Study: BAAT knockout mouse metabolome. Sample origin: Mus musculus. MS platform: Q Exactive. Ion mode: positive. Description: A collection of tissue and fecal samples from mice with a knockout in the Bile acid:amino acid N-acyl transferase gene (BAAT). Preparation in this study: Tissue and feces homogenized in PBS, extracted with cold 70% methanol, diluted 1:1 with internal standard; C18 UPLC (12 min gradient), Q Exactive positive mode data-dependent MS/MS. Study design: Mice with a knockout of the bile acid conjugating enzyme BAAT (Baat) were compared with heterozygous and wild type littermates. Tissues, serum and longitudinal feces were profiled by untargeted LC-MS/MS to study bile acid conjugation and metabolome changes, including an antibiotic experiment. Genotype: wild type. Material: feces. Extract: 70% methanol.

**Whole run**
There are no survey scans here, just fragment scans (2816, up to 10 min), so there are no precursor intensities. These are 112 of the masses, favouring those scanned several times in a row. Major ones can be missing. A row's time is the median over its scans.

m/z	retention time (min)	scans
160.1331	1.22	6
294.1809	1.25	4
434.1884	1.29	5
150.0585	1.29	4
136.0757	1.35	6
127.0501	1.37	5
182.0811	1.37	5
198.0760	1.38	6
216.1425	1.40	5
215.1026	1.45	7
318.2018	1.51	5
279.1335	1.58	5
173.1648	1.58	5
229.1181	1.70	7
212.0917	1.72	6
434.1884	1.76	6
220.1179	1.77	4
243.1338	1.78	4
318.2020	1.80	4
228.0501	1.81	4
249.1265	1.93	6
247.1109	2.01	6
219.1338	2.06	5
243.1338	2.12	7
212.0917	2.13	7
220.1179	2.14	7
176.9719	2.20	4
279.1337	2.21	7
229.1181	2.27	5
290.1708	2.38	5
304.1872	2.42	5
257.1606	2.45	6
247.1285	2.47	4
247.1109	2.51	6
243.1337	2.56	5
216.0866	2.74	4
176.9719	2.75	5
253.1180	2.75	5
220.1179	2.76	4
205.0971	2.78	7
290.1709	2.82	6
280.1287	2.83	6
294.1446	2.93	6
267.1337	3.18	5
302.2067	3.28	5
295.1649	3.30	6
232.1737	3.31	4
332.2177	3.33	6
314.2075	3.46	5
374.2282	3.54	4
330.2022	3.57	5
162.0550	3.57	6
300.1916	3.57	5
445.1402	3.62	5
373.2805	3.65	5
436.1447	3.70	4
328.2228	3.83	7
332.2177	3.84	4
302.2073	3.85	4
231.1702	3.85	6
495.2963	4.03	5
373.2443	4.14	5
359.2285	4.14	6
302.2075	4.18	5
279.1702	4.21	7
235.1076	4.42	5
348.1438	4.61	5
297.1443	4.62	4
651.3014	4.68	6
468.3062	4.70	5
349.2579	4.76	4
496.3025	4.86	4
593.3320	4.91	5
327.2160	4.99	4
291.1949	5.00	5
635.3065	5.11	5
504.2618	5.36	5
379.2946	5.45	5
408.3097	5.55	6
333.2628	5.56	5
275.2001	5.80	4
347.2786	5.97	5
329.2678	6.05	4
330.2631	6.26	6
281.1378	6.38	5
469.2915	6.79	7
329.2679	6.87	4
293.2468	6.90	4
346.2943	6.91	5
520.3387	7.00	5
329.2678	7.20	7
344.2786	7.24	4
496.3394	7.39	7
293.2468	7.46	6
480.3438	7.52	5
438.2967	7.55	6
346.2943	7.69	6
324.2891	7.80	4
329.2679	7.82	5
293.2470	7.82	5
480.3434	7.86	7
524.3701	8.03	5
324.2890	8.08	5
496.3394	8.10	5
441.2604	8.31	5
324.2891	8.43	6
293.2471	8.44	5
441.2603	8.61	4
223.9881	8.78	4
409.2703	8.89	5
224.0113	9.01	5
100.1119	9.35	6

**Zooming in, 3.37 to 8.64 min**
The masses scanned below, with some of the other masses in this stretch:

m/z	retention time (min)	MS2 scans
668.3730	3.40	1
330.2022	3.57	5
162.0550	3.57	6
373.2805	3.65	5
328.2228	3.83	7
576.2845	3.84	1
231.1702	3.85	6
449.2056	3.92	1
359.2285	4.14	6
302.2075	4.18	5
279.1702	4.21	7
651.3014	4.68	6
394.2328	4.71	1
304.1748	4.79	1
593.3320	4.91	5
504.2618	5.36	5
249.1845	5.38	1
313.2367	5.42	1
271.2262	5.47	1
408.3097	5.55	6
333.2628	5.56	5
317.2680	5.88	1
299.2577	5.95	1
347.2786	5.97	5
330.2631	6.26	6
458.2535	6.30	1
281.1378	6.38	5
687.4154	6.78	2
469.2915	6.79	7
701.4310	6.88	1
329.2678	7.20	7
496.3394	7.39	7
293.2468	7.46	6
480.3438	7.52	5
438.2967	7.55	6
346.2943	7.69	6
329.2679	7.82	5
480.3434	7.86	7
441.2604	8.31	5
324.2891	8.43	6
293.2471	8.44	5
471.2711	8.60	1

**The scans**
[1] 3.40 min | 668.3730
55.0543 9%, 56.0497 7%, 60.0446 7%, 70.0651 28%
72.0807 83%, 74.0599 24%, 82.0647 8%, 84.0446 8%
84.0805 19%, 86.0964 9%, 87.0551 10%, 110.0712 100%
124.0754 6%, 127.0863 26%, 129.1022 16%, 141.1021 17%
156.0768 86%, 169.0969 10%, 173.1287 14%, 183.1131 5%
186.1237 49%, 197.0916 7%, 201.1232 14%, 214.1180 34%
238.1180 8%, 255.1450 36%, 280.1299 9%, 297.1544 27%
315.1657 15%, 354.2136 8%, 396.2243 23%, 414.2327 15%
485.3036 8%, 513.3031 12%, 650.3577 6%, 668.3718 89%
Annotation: Likely formula C29H49N9O9 ([M+H]+, ion C29H50N9O9+). (p = 0.92).
Possible structures for C29H49N9O9 [M+H]+ (probability):
- CC(C)C(NC(=O)C(N)CC(N)=O)C(=O)NC(C(=O)NC(C(=O)NC(C(=O)NC(Cc1cnc[nH]1)C(=O)O)C(C)C)C(C)C)C(C)O (in silico), p=0.15
- not listed, p=0.85
Annotated peaks:
- m/z 668.3718 C29H50N9O9+ precursor
- m/z 485.3036 C17H41N8O8+
- m/z 396.2243 C18H30N5O5+
- m/z 255.1450 C11H19N4O3+
- m/z 238.1180 C11H16N3O3+
- m/z 214.1180 C9H16N3O3+
- m/z 201.1232 C9H17N2O3+
- m/z 197.0916 C9H13N2O3+
- m/z 186.1237 C8H16N3O2+
- m/z 183.1131 C9H15N2O2+
- m/z 173.1287 C8H17N2O2+
- m/z 169.0969 C8H13N2O2+
- m/z 156.0768 C6H10N3O2+
- m/z 141.1021 C7H13N2O+
- m/z 129.1022 C6H13N2O+
- m/z 127.0863 C6H11N2O+
- m/z 124.0754 C7H10NO+
- m/z 110.0712 C5H8N3+
- m/z 87.0551 C3H7N2O+
- m/z 86.0964 C5H12N+
- m/z 84.0805 C5H10N+
- m/z 84.0446 C4H6NO+
- m/z 82.0647 C5H8N+
- m/z 74.0599 C3H8NO+
- m/z 72.0807 C4H10N+
- m/z 70.0651 C4H8N+
- m/z 60.0446 C2H6NO+
- m/z 56.0497 C3H6N+
- m/z 55.0543 C4H7+

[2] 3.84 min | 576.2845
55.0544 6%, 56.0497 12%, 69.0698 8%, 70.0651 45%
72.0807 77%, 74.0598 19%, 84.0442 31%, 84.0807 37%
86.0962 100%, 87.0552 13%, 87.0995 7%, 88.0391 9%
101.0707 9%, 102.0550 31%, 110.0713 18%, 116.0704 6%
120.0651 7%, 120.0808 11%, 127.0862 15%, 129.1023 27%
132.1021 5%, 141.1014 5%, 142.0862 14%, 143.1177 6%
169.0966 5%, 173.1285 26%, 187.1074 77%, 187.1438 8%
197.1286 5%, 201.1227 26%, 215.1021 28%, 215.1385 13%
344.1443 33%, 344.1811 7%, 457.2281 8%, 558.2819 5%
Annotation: Likely formula C24H41N5O11 ([M+H]+, ion C24H42N5O11+). (p = 0.97).
Possible structures for C24H41N5O11 [M+H]+ (probability):
- CCC(C)C(NC(=O)C(CCC(=O)O)NC(=O)C(NC(=O)C(N)CC(=O)O)C(C)C)C(=O)NC(C(=O)O)C(C)O (in silico), p=0.12
- not listed, p=0.88
Annotated peaks:
- m/z 457.2281 C20H33N4O8+
- m/z 344.1811 C15H26N3O6+
- m/z 344.1443 C14H22N3O7+
- m/z 215.1385 C10H19N2O3+
- m/z 215.1021 C9H15N2O4+
- m/z 201.1227 C9H17N2O3+
- m/z 197.1286 C10H17N2O2+
- m/z 187.1438 C9H19N2O2+
- m/z 187.1074 C8H15N2O3+
- m/z 173.1285 C8H17N2O2+
- m/z 169.0966 C8H13N2O2+
- m/z 143.1177 C7H15N2O+
- m/z 142.0862 C7H12NO2+
- m/z 141.1014 C7H13N2O+
- m/z 132.1021 C6H14NO2+
- m/z 129.1023 C6H13N2O+
- m/z 127.0862 C6H11N2O+
- m/z 120.0808 C8H10N+
- m/z 120.0651 C4H10NO3+
- m/z 116.0704 C5H10NO2+
- m/z 110.0713 C5H8N3+
- m/z 102.0550 C4H8NO2+
- m/z 101.0707 C4H9N2O+
- m/z 88.0391 C3H6NO2+
- m/z 87.0552 C3H7N2O+
- m/z 86.0962 C5H12N+
- m/z 84.0807 C5H10N+
- m/z 84.0442 C4H6NO+
- m/z 74.0598 C3H8NO+
- m/z 72.0807 C4H10N+
- m/z 70.0651 C4H8N+
- m/z 69.0698 C5H9+
- m/z 56.0497 C3H6N+
- m/z 55.0544 C4H7+

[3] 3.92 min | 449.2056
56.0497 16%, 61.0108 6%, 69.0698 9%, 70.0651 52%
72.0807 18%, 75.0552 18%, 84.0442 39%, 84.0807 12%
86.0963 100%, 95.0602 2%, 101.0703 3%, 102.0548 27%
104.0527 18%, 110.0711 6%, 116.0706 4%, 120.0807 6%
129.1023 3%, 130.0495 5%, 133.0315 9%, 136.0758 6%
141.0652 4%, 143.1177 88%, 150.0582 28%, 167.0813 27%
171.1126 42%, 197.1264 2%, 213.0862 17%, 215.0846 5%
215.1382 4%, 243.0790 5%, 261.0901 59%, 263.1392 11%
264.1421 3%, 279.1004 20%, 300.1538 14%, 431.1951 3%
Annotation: Likely formula C18H32N4O7S ([M+H]+, ion C18H33N4O7S+). (p = 0.96). Class: Polypeptides.
Possible structures for C18H32N4O7S [M+H]+ (probability):
- CCC(C)C(NC(=O)CN)C(=O)NC(CCC(=O)O)C(=O)NC(CCSC)C(=O)O (in silico), p=0.14
- not listed, p=0.86
Annotated peaks:
- m/z 279.1004 C10H19N2O5S+
- m/z 263.1392 C14H19N2O3+
- m/z 261.0901 C10H17N2O4S+
- m/z 243.0790 C10H15N2O3S+
- m/z 215.1382 C10H19N2O3+
- m/z 213.0862 C9H13N2O4+
- m/z 171.1126 C8H15N2O2+
- m/z 167.0813 C8H11N2O2+
- m/z 150.0582 C5H12NO2S+
- m/z 143.1177 C7H15N2O+
- m/z 136.0758 C8H10NO+
- m/z 133.0315 C5H9O2S+
- m/z 130.0495 C5H8NO3+
- m/z 120.0807 C8H10N+
- m/z 110.0711 C5H8N3+
- m/z 104.0527 C4H10NS+
- m/z 102.0548 C4H8NO2+
- m/z 86.0963 C5H12N+
- m/z 84.0807 C5H10N+
- m/z 84.0442 C4H6NO+
- m/z 75.0552 C2H7N2O+
- m/z 72.0807 C4H10N+
- m/z 70.0651 C4H8N+
- m/z 69.0698 C5H9+
- m/z 61.0108 C2H5S+
- m/z 56.0497 C3H6N+

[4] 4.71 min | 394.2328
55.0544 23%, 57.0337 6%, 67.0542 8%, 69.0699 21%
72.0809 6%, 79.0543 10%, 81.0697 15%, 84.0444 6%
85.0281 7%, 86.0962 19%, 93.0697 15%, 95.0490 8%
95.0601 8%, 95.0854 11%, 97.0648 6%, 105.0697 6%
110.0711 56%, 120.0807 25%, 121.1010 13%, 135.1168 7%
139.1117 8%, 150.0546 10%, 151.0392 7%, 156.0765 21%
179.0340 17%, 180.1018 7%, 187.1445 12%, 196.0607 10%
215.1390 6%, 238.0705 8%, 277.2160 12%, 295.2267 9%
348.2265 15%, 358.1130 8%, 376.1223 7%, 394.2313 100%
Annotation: C20H32N3O5+ fits the precursor's mass; [M+H]+ of C20H31N3O5. Structure not assigned.
Annotated peaks:
- m/z 394.2313 C20H32N3O5+ precursor
- m/z 348.2265 C19H30N3O3+ loss of CH2O2
- m/z 295.2267 C18H31O3+ loss of C2HN3O2
- m/z 277.2160 C18H29O2+
- m/z 238.0705 C11H12NO5+
- m/z 215.1390 C10H19N2O3+
- m/z 196.0607 C9H10NO4+
- m/z 187.1445 C9H19N2O2+
- m/z 180.1018 C10H14NO2+
- m/z 179.0340 C9H7O4+
- m/z 156.0765 C6H10N3O2+
- m/z 151.0392 C8H7O3+
- m/z 150.0546 C8H8NO2+
- m/z 139.1117 C9H15O+
- m/z 135.1168 C10H15+
- m/z 121.1010 C9H13+
- m/z 120.0807 C8H10N+
- m/z 110.0711 C5H8N3+
- m/z 105.0697 C8H9+
- m/z 97.0648 C6H9O+
- m/z 95.0854 C7H11+
- m/z 95.0601 C5H7N2+
- m/z 95.0490 C6H7O+
- m/z 93.0697 C7H9+
- m/z 86.0962 C5H12N+
- m/z 85.0281 C4H5O2+
- m/z 84.0444 C4H6NO+
- m/z 81.0697 C6H9+
- m/z 79.0543 C6H7+
- m/z 72.0809 C4H10N+
- m/z 69.0699 C5H9+
- m/z 67.0542 C5H7+
- m/z 57.0337 C3H5O+
- m/z 55.0544 C4H7+

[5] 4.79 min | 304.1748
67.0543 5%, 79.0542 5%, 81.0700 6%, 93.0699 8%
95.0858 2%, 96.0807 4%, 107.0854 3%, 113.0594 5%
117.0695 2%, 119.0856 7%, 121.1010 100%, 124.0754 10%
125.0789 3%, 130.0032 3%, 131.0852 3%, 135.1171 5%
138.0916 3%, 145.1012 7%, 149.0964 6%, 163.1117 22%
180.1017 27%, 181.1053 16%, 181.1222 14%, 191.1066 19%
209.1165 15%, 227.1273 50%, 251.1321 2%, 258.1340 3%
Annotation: Likely formula C14H22O6 ([M+NH4]+, ion C14H26NO6+). (p = 0.98).
Annotated peaks:
- m/z 227.1273 C12H19O4+ loss of C2H7NO2
- m/z 209.1165 C12H17O3+
- m/z 191.1066 C12H15O2+
- m/z 181.1222 C11H17O2+
- m/z 163.1117 C11H15O+
- m/z 149.0964 C10H13O+
- m/z 145.1012 C11H13+
- m/z 135.1171 C10H15+
- m/z 121.1010 C9H13+
- m/z 119.0856 C9H11+
- m/z 113.0594 C6H9O2+
- m/z 93.0699 C7H9+
- m/z 81.0700 C6H9+
- m/z 79.0542 C6H7+
- m/z 67.0543 C5H7+

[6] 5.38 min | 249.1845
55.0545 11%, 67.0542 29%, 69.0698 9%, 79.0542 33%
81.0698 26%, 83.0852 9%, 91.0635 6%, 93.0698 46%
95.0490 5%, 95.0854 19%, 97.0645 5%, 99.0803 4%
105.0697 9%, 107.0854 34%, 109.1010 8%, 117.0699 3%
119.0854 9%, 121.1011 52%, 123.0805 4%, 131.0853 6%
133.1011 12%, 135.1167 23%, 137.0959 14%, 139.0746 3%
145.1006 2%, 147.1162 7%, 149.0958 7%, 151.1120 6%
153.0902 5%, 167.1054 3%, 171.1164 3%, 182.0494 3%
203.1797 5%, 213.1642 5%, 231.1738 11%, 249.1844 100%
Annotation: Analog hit: FA 18:3;O | [M+H-H2O]+ | delta -28.0313 | -C2H4. Ion formula C16H25O2+. The formula is firmer than the structure.
Annotated peaks:
- m/z 249.1844 C16H25O2+ precursor
- m/z 231.1738 C16H23O+ loss of H2O
- m/z 213.1642 C16H21+ loss of 2 H2O
- m/z 171.1164 C13H15+
- m/z 149.0958 C10H13O+
- m/z 147.1162 C11H15+
- m/z 145.1006 C11H13+
- m/z 137.0959 C9H13O+
- m/z 135.1167 C10H15+
- m/z 133.1011 C10H13+
- m/z 131.0853 C10H11+
- m/z 121.1011 C9H13+
- m/z 119.0854 C9H11+
- m/z 117.0699 C9H9+
- m/z 109.1010 C8H13+
- m/z 107.0854 C8H11+
- m/z 105.0697 C8H9+
- m/z 97.0645 C6H9O+
- m/z 95.0854 C7H11+
- m/z 95.0490 C6H7O+
- m/z 93.0698 C7H9+
- m/z 83.0852 C6H11+
- m/z 81.0698 C6H9+
- m/z 79.0542 C6H7+
- m/z 69.0698 C5H9+
- m/z 67.0542 C5H7+
- m/z 55.0545 C4H7+

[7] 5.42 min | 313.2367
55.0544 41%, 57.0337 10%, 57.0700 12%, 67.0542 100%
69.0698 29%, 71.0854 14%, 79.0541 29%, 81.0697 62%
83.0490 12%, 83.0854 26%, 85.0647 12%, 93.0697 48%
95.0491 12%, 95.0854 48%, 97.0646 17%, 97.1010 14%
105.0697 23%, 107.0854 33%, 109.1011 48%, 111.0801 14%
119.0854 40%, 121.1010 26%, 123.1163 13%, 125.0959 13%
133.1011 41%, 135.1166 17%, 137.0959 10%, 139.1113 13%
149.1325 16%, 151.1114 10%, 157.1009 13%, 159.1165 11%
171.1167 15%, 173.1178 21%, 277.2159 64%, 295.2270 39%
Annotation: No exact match. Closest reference: FA 18:1;O2 ([M+H-H2O]+ 297.2424), shifted by +15.9949 (+O). That gives C18H33O4+. Reads as an extra oxygen (hydroxylated or oxidized form). The formula is firmer than the structure.
Annotated peaks:
- m/z 295.2270 C18H31O3+ loss of H2O
- m/z 277.2159 C18H29O2+ loss of 2 H2O
- m/z 159.1165 C12H15+
- m/z 151.1114 C10H15O+
- m/z 149.1325 C11H17+
- m/z 139.1113 C9H15O+
- m/z 137.0959 C9H13O+
- m/z 135.1166 C10H15+
- m/z 133.1011 C10H13+
- m/z 125.0959 C8H13O+
- m/z 123.1163 C9H15+
- m/z 121.1010 C9H13+
- m/z 119.0854 C9H11+
- m/z 111.0801 C7H11O+
- m/z 109.1011 C8H13+
- m/z 107.0854 C8H11+
- m/z 105.0697 C8H9+
- m/z 97.1010 C7H13+
- m/z 97.0646 C6H9O+
- m/z 95.0854 C7H11+
- m/z 95.0491 C6H7O+
- m/z 93.0697 C7H9+
- m/z 85.0647 C5H9O+
- m/z 83.0854 C6H11+
- m/z 83.0490 C5H7O+
- m/z 81.0697 C6H9+
- m/z 79.0541 C6H7+
- m/z 71.0854 C5H11+
- m/z 69.0698 C5H9+
- m/z 67.0542 C5H7+
- m/z 57.0700 C4H9+
- m/z 57.0337 C3H5O+
- m/z 55.0544 C4H7+

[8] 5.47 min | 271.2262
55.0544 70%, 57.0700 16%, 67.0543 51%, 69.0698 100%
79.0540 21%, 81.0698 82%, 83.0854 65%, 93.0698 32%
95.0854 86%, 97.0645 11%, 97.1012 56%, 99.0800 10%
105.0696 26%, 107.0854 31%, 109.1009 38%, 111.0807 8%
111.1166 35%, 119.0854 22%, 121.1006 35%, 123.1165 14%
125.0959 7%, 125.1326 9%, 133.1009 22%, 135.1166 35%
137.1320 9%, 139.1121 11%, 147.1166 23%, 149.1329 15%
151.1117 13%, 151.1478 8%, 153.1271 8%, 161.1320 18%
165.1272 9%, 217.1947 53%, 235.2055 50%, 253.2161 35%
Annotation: The ion is C16H31O3+. (p = 1.00). Class: Fatty Acyls.
Annotated peaks:
- m/z 253.2161 C16H29O2+ loss of H2O
- m/z 235.2055 C16H27O+ loss of 2 H2O
- m/z 217.1947 C16H25+ loss of 3 H2O
- m/z 153.1271 C10H17O+
- m/z 151.1478 C11H19+
- m/z 149.1329 C11H17+
- m/z 147.1166 C11H15+
- m/z 139.1121 C9H15O+
- m/z 137.1320 C10H17+
- m/z 135.1166 C10H15+
- m/z 133.1009 C10H13+
- m/z 125.1326 C9H17+
- m/z 125.0959 C8H13O+
- m/z 123.1165 C9H15+
- m/z 121.1006 C9H13+
- m/z 119.0854 C9H11+
- m/z 111.1166 C8H15+
- m/z 111.0807 C7H11O+
- m/z 109.1009 C8H13+
- m/z 107.0854 C8H11+
- m/z 105.0696 C8H9+
- m/z 99.0800 C6H11O+
- m/z 97.1012 C7H13+
- m/z 97.0645 C6H9O+
- m/z 95.0854 C7H11+
- m/z 93.0698 C7H9+
- m/z 83.0854 C6H11+
- m/z 81.0698 C6H9+
- m/z 79.0540 C6H7+
- m/z 69.0698 C5H9+
- m/z 67.0543 C5H7+
- m/z 57.0700 C4H9+
- m/z 55.0544 C4H7+

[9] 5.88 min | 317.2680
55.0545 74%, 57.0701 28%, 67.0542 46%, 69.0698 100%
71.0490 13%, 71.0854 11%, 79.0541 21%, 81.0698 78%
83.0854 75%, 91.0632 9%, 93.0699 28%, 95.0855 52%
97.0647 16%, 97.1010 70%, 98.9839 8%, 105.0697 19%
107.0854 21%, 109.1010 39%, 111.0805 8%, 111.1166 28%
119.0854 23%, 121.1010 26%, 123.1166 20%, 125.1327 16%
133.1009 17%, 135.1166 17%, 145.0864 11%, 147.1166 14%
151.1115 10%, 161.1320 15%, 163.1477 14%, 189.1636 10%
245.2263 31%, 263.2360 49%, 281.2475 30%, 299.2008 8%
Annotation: Formula C18H36O4, ion [M+H]+. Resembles 9,10-Dihydroxystearic acid (CCCCCCCCC(O)C(O)CCCCCCCC(=O)O) but not peak for peak; possibly an isomer. Chain, branch and double-bond positions are not determined. (Lipids and lipid-like molecules / Fatty Acyls).
Annotated peaks:
- m/z 263.2360 C18H31O+ loss of 3 H2O
- m/z 109.1010 C8H13+
- m/z 97.1010 C7H13+
- m/z 95.0855 C7H11+
- m/z 83.0854 C6H11+
- m/z 81.0698 C6H9+
- m/z 71.0854 C5H11+
- m/z 69.0698 C5H9+
- m/z 67.0542 C5H7+
- m/z 57.0701 C4H9+
- m/z 55.0545 C4H7+

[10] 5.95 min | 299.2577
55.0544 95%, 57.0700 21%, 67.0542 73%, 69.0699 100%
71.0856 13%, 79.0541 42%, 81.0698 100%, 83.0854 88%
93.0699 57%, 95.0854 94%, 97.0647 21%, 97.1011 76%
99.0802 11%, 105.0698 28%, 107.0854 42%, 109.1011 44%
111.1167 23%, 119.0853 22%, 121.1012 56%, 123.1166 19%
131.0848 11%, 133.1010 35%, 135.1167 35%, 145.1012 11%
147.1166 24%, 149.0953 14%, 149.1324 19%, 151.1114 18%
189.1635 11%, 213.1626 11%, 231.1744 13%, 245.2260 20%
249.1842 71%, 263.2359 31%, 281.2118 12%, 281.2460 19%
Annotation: Comes out with scan 9, and together they fit one molecule, C18H36O4, as [M+H]+ there and [M+H-H2O]+ here. So this ion is probably C18H35O3+.
Annotated peaks:
- m/z 281.2460 C18H33O2+ loss of H2O
- m/z 149.1324 C11H17+
- m/z 135.1167 C10H15+
- m/z 123.1166 C9H15+
- m/z 121.1012 C9H13+
- m/z 111.1167 C8H15+
- m/z 109.1011 C8H13+
- m/z 107.0854 C8H11+
- m/z 99.0802 C6H11O+
- m/z 97.1011 C7H13+
- m/z 97.0647 C6H9O+
- m/z 95.0854 C7H11+
- m/z 93.0699 C7H9+
- m/z 83.0854 C6H11+
- m/z 81.0698 C6H9+
- m/z 79.0541 C6H7+
- m/z 71.0856 C5H11+
- m/z 69.0699 C5H9+
- m/z 67.0542 C5H7+
- m/z 57.0700 C4H9+
- m/z 55.0544 C4H7+

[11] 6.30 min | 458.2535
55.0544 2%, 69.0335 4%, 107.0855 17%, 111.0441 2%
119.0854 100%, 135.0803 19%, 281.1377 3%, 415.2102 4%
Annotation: C25H33N5NaO2+ fits the precursor's mass; [M+Na]+ of C25H33N5O2. Structure not assigned.
Annotated peaks:
- m/z 135.0803 C9H11O+
- m/z 119.0854 C9H11+
- m/z 107.0855 C8H11+
- m/z 69.0335 C4H5O+

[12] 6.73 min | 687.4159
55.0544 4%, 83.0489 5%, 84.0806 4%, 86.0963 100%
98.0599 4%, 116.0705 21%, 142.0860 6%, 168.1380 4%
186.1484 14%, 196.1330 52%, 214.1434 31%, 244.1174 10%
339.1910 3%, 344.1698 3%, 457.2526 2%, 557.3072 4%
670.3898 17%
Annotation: Likely formula C33H55N3O11 ([M+NH4]+, ion C33H59N4O11+). (p = 0.91). Class: Peptidomimetics.
Possible structures for C33H55N3O11 [M+NH4]+ (probability):
- CC(C)C1OC(=O)C(C(C)C)N(C)C(=O)C(C(C)C)OC(=O)C(C(C)C(=O)O)N(C)C(=O)C(C(C)C)OC(=O)C(C(C)C)N(C)C1=O (in silico), p=0.20
- CC(C)C1OC(=O)C(C(C)C)N(C)C(=O)C(C(C)C)OC(=O)C(C(C)C)N(C)C(=O)C(C(C)C(=O)O)OC(=O)C(C(C)C)N(C)C1=O (in silico), p=0.03
- not listed, p=0.77
Annotated peaks:
- m/z 670.3898 C33H56N3O11+ loss of NH3
- m/z 244.1174 C11H18NO5+
- m/z 214.1434 C11H20NO3+
- m/z 196.1330 C11H18NO2+
- m/z 186.1484 C10H20NO2+
- m/z 142.0860 C7H12NO2+
- m/z 116.0705 C5H10NO2+
- m/z 98.0599 C5H8NO+
- m/z 86.0963 C5H12N+
- m/z 83.0489 C5H7O+

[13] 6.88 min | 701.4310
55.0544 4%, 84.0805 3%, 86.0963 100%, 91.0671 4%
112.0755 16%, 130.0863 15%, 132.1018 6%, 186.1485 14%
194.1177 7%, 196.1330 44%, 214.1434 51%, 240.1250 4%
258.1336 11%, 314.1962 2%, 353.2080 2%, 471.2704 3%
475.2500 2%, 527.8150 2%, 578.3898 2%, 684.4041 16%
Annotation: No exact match. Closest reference: Enniatin B, CC(C)C1OC(=O)C(C(C)C)N(C)C(=O)C(C(C)C)OC(=O)C(C(C)C)N(C)C(=O)C(C(C)C)OC(=O)C(C(C)C)N(C)C1=O ([M+NH4]+ 657.4433), shifted by +43.9898 (+CO2). Likely C34H57N3O11, observed as [M+NH4]+. Likely change: a carboxyl group added. The scaffold is a hypothesis.
Annotated peaks:
- m/z 684.4041 C34H58N3O11+ loss of NH3
- m/z 471.2704 C23H39N2O8+
- m/z 314.1962 C16H28NO5+
- m/z 258.1336 C12H20NO5+
- m/z 214.1434 C11H20NO3+
- m/z 196.1330 C11H18NO2+
- m/z 186.1485 C10H20NO2+
- m/z 130.0863 C6H12NO2+
- m/z 86.0963 C5H12N+
- m/z 84.0805 C5H10N+
- m/z 55.0544 C4H7+

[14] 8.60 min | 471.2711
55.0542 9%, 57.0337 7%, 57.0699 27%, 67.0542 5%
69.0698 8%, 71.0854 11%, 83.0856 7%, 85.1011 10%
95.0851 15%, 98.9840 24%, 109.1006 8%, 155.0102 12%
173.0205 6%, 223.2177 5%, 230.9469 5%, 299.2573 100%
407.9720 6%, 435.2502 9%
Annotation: [M+H]+ of LPG 15:0, C21H43O9P. (p = 0.92).
Annotated peaks:
- m/z 435.2502 C21H40O7P+ loss of 2 H2O
- m/z 299.2573 C18H35O3+
- m/z 173.0205 C3H10O6P+
- m/z 155.0102 C3H8O5P+
- m/z 109.1006 C8H13+
- m/z 98.9840 H4O4P+
- m/z 95.0851 C7H11+
- m/z 85.1011 C6H13+
- m/z 83.0856 C6H11+
- m/z 71.0854 C5H11+
- m/z 69.0698 C5H9+
- m/z 67.0542 C5H7+
- m/z 57.0699 C4H9+
- m/z 57.0337 C3H5O+
- m/z 55.0542 C4H7+

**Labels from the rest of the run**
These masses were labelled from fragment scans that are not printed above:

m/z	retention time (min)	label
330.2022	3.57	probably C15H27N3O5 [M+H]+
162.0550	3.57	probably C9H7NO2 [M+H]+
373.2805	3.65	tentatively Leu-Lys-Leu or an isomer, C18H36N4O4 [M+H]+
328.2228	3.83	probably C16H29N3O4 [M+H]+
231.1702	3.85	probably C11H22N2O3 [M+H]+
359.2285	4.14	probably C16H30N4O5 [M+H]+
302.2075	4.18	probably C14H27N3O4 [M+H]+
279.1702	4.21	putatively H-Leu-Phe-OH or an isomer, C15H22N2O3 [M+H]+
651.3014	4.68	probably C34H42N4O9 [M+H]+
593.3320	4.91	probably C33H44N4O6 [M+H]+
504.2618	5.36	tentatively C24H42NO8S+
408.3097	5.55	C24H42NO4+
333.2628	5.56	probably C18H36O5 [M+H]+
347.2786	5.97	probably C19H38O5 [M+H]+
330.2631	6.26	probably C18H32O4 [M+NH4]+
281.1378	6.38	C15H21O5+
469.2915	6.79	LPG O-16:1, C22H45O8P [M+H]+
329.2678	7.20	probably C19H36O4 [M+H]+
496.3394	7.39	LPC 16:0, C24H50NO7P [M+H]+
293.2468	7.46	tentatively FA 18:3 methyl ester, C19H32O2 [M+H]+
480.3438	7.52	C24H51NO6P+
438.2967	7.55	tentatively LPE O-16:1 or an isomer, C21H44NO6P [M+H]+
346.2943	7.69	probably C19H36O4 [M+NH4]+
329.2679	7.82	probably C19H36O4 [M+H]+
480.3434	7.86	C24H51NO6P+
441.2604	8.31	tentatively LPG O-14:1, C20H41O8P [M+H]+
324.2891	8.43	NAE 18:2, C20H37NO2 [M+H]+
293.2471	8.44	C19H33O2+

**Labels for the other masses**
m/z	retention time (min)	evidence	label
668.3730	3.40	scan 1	probably C29H49N9O9 [M+H]+
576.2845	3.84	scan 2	probably C24H41N5O11 [M+H]+
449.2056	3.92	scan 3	probably C18H32N4O7S [M+H]+
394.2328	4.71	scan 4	probably C20H31N3O5 [M+H]+
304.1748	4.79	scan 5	probably C14H22O6 [M+NH4]+
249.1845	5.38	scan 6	C16H25O2+
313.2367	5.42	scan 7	C18H33O4+
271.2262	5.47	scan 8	C16H31O3+
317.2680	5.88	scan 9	tentatively 9,10-Dihydroxystearic acid or an isomer, C18H36O4 [M+H]+
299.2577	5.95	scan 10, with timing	probably [M+H-H2O]+ of the molecule that gives 317.2680 (tentatively 9,10-Dihydroxystearic acid or an isomer)
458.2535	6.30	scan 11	probably C25H33N5O2 [M+Na]+
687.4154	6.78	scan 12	probably C33H55N3O11 [M+NH4]+
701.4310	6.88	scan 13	probably C34H57N3O11 [M+NH4]+
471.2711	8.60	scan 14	LPG 15:0, C21H43O9P [M+H]+

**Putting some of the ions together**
- At 5.88 min, 2 masses probably come from one molecule, tentatively 9,10-Dihydroxystearic acid or an isomer (C18H36O4): 317.2680 [M+H]+ and 299.2577 [M+H-H2O]+.